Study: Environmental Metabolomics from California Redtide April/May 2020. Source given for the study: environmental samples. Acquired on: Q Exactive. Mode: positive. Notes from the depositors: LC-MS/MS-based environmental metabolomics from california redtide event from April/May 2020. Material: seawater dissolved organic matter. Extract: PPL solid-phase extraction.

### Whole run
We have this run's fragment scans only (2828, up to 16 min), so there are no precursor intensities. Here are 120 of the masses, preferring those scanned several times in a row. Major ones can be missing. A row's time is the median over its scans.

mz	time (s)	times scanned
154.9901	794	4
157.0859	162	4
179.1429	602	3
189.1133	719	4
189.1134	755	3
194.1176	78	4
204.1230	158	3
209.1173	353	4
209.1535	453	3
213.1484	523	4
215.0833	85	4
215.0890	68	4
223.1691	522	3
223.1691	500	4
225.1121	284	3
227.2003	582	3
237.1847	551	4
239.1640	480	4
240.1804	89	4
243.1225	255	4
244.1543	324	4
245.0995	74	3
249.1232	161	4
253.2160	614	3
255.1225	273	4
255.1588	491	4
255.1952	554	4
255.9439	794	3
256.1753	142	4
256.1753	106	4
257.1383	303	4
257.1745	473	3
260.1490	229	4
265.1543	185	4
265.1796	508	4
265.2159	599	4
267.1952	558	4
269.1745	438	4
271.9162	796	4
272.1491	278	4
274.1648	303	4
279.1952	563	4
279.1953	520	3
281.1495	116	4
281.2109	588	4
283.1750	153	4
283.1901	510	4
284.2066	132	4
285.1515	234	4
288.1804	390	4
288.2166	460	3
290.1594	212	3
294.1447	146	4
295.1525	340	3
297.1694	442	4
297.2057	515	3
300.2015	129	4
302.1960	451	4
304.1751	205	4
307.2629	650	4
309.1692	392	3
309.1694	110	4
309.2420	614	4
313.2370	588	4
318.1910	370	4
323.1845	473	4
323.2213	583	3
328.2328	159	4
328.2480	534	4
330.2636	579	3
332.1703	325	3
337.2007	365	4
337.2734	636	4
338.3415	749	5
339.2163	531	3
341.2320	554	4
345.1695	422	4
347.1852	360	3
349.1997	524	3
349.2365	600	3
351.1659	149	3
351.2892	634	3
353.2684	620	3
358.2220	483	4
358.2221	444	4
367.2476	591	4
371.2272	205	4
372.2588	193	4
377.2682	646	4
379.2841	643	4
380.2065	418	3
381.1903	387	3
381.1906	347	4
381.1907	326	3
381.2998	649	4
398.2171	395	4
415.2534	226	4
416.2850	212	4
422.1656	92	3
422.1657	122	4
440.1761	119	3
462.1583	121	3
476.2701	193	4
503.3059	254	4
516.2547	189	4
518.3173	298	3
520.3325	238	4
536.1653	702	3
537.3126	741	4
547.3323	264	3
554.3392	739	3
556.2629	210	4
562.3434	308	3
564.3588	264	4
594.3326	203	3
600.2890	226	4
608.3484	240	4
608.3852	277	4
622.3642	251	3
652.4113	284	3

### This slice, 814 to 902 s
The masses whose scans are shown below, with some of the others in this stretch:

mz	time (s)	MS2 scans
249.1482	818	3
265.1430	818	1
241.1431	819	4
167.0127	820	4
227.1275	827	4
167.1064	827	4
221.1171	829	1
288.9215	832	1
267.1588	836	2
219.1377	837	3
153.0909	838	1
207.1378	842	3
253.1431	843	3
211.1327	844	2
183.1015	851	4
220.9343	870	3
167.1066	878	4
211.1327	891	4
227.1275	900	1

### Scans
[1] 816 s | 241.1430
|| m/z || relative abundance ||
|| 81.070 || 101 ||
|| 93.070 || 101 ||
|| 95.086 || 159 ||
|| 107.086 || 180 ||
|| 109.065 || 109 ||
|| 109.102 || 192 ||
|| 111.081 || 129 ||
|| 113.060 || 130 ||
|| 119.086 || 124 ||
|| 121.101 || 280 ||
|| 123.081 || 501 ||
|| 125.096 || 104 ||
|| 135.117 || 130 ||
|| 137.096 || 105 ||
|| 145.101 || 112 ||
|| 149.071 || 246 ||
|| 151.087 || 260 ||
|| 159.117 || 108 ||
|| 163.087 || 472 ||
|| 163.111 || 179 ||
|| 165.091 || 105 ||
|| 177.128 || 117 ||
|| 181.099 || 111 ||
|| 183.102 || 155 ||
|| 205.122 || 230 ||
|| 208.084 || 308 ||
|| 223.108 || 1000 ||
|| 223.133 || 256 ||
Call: C13H21O4+; most likely C13H20O4 as [M+H]+. No structure assigned. Estimated probability 0.80.
Peak formulas, by exact mass:
  81.070 C6H9+
  93.070 C7H9+
  95.086 C7H11+
  107.086 C8H11+
  109.065 C7H9O+
  109.102 C8H13+
  111.081 C7H11O+
  113.060 C6H9O2+
  119.086 C9H11+
  125.096 C8H13O+
  145.101 C11H13+
  159.117 C12H15+
  163.111 C11H15O+ (C2H6O3 lost)
  177.128 C12H17O+ (CH2O2 + H2O lost)
  183.102 C10H15O3+ (C3H6O lost)
  205.122 C13H17O2+ (2 H2O lost)
  223.133 C13H19O3+ (H2O lost)

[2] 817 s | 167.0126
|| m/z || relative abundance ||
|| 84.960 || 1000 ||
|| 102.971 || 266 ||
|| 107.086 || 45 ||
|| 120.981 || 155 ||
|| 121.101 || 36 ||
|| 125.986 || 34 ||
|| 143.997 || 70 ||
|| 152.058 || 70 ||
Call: Reads as inorganic or metal-containing ion. Estimated probability 0.80.

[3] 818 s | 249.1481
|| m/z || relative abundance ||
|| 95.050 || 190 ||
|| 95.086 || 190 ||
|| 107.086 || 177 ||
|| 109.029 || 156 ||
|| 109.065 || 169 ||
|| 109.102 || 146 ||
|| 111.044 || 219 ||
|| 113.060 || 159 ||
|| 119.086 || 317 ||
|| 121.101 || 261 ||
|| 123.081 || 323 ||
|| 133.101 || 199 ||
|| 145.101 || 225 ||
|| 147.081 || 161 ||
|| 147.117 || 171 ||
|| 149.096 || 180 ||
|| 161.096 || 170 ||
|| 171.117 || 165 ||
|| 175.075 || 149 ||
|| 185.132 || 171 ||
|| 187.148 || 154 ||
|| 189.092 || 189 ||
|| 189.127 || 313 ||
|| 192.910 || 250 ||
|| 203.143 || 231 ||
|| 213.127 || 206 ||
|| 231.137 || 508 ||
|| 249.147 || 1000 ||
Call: Losses from the precursor: H2O to 231.137, 2 H2O to 213.127, CH2O2 to 203.143, C2H4O2 to 189.127. Small ions: 171.117 C13H15+, 119.086 C9H11+, 113.060 C6H9O2+, 111.044 C6H7O2+, 109.102 C8H13+, 109.065 C7H9O+, 109.029 C6H5O2+, 107.086 C8H11+, 95.086 C7H11+, 95.050 C6H7O+. Formula: undetermined. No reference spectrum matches.

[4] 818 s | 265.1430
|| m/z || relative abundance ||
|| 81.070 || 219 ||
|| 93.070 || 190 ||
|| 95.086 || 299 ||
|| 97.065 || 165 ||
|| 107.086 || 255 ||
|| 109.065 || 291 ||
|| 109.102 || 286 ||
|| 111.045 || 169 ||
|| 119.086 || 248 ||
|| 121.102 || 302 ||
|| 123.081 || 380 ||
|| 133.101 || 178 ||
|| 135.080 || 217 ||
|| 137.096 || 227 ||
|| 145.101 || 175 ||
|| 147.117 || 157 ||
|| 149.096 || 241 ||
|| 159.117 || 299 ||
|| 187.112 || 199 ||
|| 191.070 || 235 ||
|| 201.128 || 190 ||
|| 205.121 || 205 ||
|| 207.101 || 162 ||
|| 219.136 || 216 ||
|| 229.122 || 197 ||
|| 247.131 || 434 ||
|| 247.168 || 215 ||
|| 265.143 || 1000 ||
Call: Composition C15H21O4+; not identified further. Estimated probability 1.00.
Peak formulas, by exact mass:
  81.070 C6H9+
  93.070 C7H9+
  95.086 C7H11+
  97.065 C6H9O+
  107.086 C8H11+
  109.065 C7H9O+
  109.102 C8H13+
  111.045 C6H7O2+
  119.086 C9H11+
  145.101 C11H13+
  159.117 C12H15+
  187.112 C13H15O+ (C2H6O3 lost)
  201.128 C14H17O+ (CH2O2 + H2O lost)
  229.122 C15H17O2+ (2 H2O lost)
  265.143 precursor

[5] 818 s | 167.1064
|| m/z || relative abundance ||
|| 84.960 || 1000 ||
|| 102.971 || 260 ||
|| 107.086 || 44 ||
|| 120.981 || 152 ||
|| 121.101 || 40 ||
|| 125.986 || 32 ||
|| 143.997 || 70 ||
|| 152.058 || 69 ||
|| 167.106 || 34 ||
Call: Ion formula probably C10H15O2+. Much of the strong signal is not assigned to this ion.

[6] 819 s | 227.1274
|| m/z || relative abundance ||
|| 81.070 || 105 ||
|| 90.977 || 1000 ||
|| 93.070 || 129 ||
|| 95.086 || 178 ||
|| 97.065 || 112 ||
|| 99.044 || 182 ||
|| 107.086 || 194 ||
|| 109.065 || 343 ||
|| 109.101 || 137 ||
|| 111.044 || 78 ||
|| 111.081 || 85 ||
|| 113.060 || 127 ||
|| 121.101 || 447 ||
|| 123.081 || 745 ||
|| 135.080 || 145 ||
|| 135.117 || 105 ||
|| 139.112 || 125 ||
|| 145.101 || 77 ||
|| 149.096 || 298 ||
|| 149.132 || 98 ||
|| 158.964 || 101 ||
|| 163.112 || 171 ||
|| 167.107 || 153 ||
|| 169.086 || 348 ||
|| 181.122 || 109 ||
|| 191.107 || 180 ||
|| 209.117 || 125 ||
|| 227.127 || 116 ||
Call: C12H19O4+; most likely C12H18O4 as [M+H]+. No structure assigned. Estimated probability 0.84.
Peak formulas, by exact mass:
  81.070 C6H9+
  93.070 C7H9+
  95.086 C7H11+
  97.065 C6H9O+
  99.044 C5H7O2+
  107.086 C8H11+
  109.065 C7H9O+
  109.101 C8H13+
  111.044 C6H7O2+
  111.081 C7H11O+
  113.060 C6H9O2+
  139.112 C9H15O+ (C3H4O3 lost)
  145.101 C11H13+
  149.132 C11H17+ (CH2O4 lost)
  163.112 C11H15O+ (CH2O2 + H2O lost)
  167.107 C10H15O2+ (C2H4O2 lost)
  169.086 C9H13O3+ (C3H6O lost)
  181.122 C11H17O2+ (CH2O2 lost)
  191.107 C12H15O2+ (2 H2O lost)
  209.117 C12H17O3+ (H2O lost)
  227.127 precursor

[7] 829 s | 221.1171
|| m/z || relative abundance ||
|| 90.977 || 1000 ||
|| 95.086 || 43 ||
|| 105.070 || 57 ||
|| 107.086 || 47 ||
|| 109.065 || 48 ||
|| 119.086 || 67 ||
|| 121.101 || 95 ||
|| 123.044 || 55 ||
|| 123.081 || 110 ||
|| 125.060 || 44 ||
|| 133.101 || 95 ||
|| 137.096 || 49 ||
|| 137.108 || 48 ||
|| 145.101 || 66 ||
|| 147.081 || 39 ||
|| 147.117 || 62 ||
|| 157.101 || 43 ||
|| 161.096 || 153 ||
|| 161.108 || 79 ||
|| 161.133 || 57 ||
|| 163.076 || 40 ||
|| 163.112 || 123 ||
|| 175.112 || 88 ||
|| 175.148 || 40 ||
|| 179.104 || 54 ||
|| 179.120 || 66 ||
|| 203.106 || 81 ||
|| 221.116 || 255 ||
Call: Composition C13H17O3+; not identified further. Much of the strong signal is not assigned to this ion.

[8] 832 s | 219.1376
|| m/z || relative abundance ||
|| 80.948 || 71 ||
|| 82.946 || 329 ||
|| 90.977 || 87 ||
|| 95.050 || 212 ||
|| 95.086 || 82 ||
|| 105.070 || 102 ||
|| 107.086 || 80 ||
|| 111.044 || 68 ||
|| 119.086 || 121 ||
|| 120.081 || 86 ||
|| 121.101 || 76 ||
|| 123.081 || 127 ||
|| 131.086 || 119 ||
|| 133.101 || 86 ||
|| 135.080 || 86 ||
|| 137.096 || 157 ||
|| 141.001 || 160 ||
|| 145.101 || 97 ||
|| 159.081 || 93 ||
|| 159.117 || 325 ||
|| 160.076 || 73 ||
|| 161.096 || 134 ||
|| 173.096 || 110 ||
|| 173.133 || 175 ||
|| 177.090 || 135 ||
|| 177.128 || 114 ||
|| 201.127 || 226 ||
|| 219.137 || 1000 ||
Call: Losses from the precursor: H2O to 201.127, C3H6 to 177.090, CH2O2 to 173.133, C2H4O2 to 159.117. Small ions: 173.133 C13H17+, 159.117 C12H15+, 131.086 C10H11+, 119.086 C9H11+, 111.044 C6H7O2+, 107.086 C8H11+, 105.070 C8H9+, 95.086 C7H11+, 95.050 C6H7O+. Formula: undetermined. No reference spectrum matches.

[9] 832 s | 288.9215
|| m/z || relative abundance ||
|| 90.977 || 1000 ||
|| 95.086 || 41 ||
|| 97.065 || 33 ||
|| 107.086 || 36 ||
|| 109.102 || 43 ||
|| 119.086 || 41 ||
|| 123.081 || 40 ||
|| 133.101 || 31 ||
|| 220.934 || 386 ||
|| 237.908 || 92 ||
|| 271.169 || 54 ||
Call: Reads as inorganic or metal-containing ion. This scan alone may not settle the call. Estimated probability 0.78.

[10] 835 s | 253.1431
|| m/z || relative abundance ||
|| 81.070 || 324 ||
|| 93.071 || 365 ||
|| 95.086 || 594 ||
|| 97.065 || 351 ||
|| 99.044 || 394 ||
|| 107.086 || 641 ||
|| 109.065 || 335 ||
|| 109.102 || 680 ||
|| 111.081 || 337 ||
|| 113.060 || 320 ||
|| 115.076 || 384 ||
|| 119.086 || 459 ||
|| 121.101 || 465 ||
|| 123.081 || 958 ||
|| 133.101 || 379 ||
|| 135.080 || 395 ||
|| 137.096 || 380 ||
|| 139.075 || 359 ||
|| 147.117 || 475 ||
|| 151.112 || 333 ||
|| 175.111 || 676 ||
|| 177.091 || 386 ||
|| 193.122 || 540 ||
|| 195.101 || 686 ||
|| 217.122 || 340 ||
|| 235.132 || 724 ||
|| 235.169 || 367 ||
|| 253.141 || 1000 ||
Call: Losses from the precursor: H2O to 235.132, 2 H2O to 217.122, C2H4O2 to 193.122, C6H10O4 to 107.086. Small ions: 151.112 C10H15O+, 119.086 C9H11+, 115.076 C6H11O2+, 113.060 C6H9O2+, 111.081 C7H11O+, 109.102 C8H13+, 109.065 C7H9O+, 107.086 C8H11+, 99.044 C5H7O2+, 97.065 C6H9O+, 95.086 C7H11+, 93.071 C7H9+, 81.070 C6H9+. Formula: undetermined. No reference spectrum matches.

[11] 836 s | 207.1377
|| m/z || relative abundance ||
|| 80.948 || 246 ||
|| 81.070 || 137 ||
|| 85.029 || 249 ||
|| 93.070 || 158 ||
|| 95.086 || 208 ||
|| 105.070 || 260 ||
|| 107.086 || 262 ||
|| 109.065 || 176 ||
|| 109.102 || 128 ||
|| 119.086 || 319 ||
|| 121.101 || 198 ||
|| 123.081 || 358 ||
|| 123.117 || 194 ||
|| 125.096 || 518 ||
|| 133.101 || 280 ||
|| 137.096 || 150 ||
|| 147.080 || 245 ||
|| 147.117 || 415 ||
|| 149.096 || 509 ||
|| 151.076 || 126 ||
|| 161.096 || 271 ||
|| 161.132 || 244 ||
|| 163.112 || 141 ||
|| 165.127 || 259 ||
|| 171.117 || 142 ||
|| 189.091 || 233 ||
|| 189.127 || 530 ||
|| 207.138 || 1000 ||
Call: C13H19O2+; most likely C13H18O2 as [M+H]+. No structure assigned. Estimated probability 0.75.
Peak formulas, by exact mass:
  81.070 C6H9+
  85.029 C4H5O2+
  93.070 C7H9+
  95.086 C7H11+
  105.070 C8H9+
  107.086 C8H11+
  109.065 C7H9O+ (C6H10O lost)
  109.102 C8H13+ (C5H6O2 lost)
  119.086 C9H11+ (C4H8O2 lost)
  125.096 C8H13O+ (C5H6O lost)
  147.080 C10H11O+ (C3H8O lost)
  151.076 C9H11O2+ (C4H8 lost)
  161.096 C11H13O+ (C2H6O lost)
  161.132 C12H17+ (CH2O2 lost)
  163.112 C11H15O+ (C2H4O lost)
  165.127 C11H17O+ (C2H2O lost)
  171.117 C13H15+ (2 H2O lost)
  189.127 C13H17O+ (H2O lost)
  207.138 precursor

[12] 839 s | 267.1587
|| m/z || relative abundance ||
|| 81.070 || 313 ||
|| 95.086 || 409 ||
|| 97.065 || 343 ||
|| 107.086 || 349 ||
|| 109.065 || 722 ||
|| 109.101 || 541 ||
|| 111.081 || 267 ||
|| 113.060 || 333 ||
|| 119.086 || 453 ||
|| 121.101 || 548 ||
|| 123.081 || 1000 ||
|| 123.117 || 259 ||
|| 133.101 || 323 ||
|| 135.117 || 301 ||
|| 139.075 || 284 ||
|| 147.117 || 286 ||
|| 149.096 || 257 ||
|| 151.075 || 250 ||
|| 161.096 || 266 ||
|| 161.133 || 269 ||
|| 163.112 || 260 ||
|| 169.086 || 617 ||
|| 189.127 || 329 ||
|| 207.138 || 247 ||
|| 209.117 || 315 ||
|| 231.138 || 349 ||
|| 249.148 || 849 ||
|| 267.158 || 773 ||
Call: Losses from the precursor: H2O to 249.148, 2 H2O to 231.138, C2H4O2 to 207.138. Small ions: 161.133 C12H17+, 119.086 C9H11+, 113.060 C6H9O2+, 111.081 C7H11O+, 109.101 C8H13+, 109.065 C7H9O+, 107.086 C8H11+, 97.065 C6H9O+, 95.086 C7H11+, 81.070 C6H9+. Formula: undetermined. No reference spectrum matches.

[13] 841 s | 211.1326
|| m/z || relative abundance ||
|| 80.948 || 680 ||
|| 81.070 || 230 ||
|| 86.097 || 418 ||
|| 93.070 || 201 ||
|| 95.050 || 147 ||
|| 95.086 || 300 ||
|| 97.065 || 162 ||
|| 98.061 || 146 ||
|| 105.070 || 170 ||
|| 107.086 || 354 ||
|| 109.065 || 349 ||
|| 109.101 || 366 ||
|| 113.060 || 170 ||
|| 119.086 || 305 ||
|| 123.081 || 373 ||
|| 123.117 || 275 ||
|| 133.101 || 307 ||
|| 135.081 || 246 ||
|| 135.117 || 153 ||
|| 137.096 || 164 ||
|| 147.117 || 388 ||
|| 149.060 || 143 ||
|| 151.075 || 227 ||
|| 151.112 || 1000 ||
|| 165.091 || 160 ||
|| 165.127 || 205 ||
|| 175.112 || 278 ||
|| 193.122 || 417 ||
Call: Losses from the precursor: H2O to 193.122, 2 H2O to 175.112, CH2O2 to 165.127, C2H4O2 to 151.112. Small ions: 165.127 C11H17O+, 151.112 C10H15O+, 119.086 C9H11+, 113.060 C6H9O2+, 109.101 C8H13+, 109.065 C7H9O+, 107.086 C8H11+, 105.070 C8H9+, 97.065 C6H9O+, 95.086 C7H11+, 95.050 C6H7O+, 93.070 C7H9+, 86.097 C5H12N+, 81.070 C6H9+. Often a marker: 86.097 (leucine or isoleucine immonium); isomers are possible. Formula: undetermined. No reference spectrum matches.

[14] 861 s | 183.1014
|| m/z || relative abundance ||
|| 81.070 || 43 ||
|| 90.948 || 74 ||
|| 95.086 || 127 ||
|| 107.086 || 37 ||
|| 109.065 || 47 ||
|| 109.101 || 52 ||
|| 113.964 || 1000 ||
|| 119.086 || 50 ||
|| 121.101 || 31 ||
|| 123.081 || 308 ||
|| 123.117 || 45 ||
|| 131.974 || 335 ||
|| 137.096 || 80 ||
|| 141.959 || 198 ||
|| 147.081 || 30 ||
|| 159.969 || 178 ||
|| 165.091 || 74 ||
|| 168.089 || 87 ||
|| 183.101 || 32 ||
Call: C10H15O3+; most likely C10H14O3 as [M+H]+. No structure assigned. Much of the strong signal is not assigned to this ion.

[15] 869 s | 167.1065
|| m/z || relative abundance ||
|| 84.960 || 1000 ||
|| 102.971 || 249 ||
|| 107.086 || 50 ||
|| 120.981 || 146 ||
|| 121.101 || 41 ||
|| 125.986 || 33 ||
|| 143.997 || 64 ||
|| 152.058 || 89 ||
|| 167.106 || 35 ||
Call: Ion formula probably C10H15O2+. Much of the strong signal is not assigned to this ion.

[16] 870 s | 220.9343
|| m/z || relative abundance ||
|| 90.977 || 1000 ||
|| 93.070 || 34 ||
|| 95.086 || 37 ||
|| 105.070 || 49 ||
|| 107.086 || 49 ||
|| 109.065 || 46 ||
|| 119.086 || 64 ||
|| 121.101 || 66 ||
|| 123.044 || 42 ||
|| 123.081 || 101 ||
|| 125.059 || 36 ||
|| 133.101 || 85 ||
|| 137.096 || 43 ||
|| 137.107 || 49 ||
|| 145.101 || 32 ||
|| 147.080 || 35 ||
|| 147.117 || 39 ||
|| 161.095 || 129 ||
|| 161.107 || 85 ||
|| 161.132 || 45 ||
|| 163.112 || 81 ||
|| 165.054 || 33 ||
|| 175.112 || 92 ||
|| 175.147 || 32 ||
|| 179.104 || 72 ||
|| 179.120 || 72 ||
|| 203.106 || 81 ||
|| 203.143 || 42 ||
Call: Formula: undetermined. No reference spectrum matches.

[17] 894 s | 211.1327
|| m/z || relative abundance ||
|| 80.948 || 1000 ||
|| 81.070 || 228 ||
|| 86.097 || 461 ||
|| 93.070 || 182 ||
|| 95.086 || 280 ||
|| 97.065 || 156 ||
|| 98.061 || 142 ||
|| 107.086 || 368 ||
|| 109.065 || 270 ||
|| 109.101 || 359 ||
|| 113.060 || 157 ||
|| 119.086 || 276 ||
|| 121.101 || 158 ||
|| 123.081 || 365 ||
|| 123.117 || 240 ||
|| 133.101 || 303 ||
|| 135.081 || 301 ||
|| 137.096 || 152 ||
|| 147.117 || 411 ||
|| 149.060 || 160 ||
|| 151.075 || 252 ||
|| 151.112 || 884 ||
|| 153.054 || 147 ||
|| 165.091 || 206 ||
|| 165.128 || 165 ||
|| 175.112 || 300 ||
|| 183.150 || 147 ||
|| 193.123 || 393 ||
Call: Losses from the precursor: H2O to 193.123, 2 H2O to 175.112, C2H6O to 165.091, C2H4O2 to 151.112. Small ions: 165.128 C11H17O+, 151.112 C10H15O+, 119.086 C9H11+, 113.060 C6H9O2+, 109.101 C8H13+, 109.065 C7H9O+, 107.086 C8H11+, 97.065 C6H9O+, 95.086 C7H11+, 93.070 C7H9+, 86.097 C5H12N+, 81.070 C6H9+. Often a marker: 86.097 (leucine or isoleucine immonium); isomers are possible. Formula: undetermined. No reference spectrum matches.

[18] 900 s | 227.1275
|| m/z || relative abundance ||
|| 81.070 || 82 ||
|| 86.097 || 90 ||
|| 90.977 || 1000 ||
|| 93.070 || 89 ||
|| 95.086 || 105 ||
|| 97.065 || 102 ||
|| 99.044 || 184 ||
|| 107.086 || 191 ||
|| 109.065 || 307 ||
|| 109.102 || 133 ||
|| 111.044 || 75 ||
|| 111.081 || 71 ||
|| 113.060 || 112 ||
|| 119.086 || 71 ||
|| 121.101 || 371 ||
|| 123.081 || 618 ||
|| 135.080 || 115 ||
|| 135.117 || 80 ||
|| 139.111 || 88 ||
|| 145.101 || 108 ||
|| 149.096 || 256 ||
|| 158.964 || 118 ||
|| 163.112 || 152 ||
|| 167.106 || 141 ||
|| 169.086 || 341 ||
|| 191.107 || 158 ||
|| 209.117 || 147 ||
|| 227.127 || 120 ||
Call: C12H19O4+; most likely C12H18O4 as [M+H]+. No structure assigned. Estimated probability 0.84.
Peak formulas, by exact mass:
  81.070 C6H9+
  93.070 C7H9+
  95.086 C7H11+
  97.065 C6H9O+
  99.044 C5H7O2+
  107.086 C8H11+
  109.065 C7H9O+
  109.102 C8H13+
  111.044 C6H7O2+
  111.081 C7H11O+
  113.060 C6H9O2+
  119.086 C9H11+
  139.111 C9H15O+ (C3H4O3 lost)
  145.101 C11H13+
  163.112 C11H15O+ (CH2O2 + H2O lost)
  167.106 C10H15O2+ (C2H4O2 lost)
  169.086 C9H13O3+ (C3H6O lost)
  191.107 C12H15O2+ (2 H2O lost)
  209.117 C12H17O3+ (H2O lost)
  227.127 precursor

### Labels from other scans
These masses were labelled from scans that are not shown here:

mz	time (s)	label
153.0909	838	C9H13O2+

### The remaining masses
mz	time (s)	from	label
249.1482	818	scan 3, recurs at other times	unlabelled (perhaps background, or a peak's tail)
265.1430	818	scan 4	C15H21O4+
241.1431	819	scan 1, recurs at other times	probably C13H20O4 [M+H]+ (perhaps background, or a peak's tail)
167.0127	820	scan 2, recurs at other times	probably an inorganic or metal-containing ion (perhaps background, or a peak's tail)
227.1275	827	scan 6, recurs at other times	probably C12H18O4 [M+H]+ (perhaps background, or a peak's tail)
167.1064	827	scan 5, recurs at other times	tentatively C10H15O2+ (the spectrum may be mixed) (perhaps background, or a peak's tail)
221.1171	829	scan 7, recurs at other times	probably C13H17O3+ (the spectrum may be mixed) (perhaps background, or a peak's tail)
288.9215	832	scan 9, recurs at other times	probably an inorganic or metal-containing ion (perhaps background, or a peak's tail)
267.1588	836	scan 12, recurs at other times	unlabelled (perhaps background, or a peak's tail)
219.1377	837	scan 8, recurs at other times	unlabelled (perhaps background, or a peak's tail)
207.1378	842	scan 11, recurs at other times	probably C13H18O2 [M+H]+ (perhaps background, or a peak's tail)
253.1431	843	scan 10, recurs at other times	unlabelled (perhaps background, or a peak's tail)
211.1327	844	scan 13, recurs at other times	unlabelled (perhaps background, or a peak's tail)
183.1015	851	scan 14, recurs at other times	probably C10H14O3 [M+H]+ (the spectrum may be mixed) (perhaps background, or a peak's tail)
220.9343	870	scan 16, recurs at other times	unlabelled (perhaps background, or a peak's tail)
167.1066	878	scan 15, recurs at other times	tentatively C10H15O2+ (the spectrum may be mixed) (perhaps background, or a peak's tail)
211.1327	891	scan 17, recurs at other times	unlabelled (perhaps background, or a peak's tail)
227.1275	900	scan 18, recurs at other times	probably C12H18O4 [M+H]+ (perhaps background, or a peak's tail)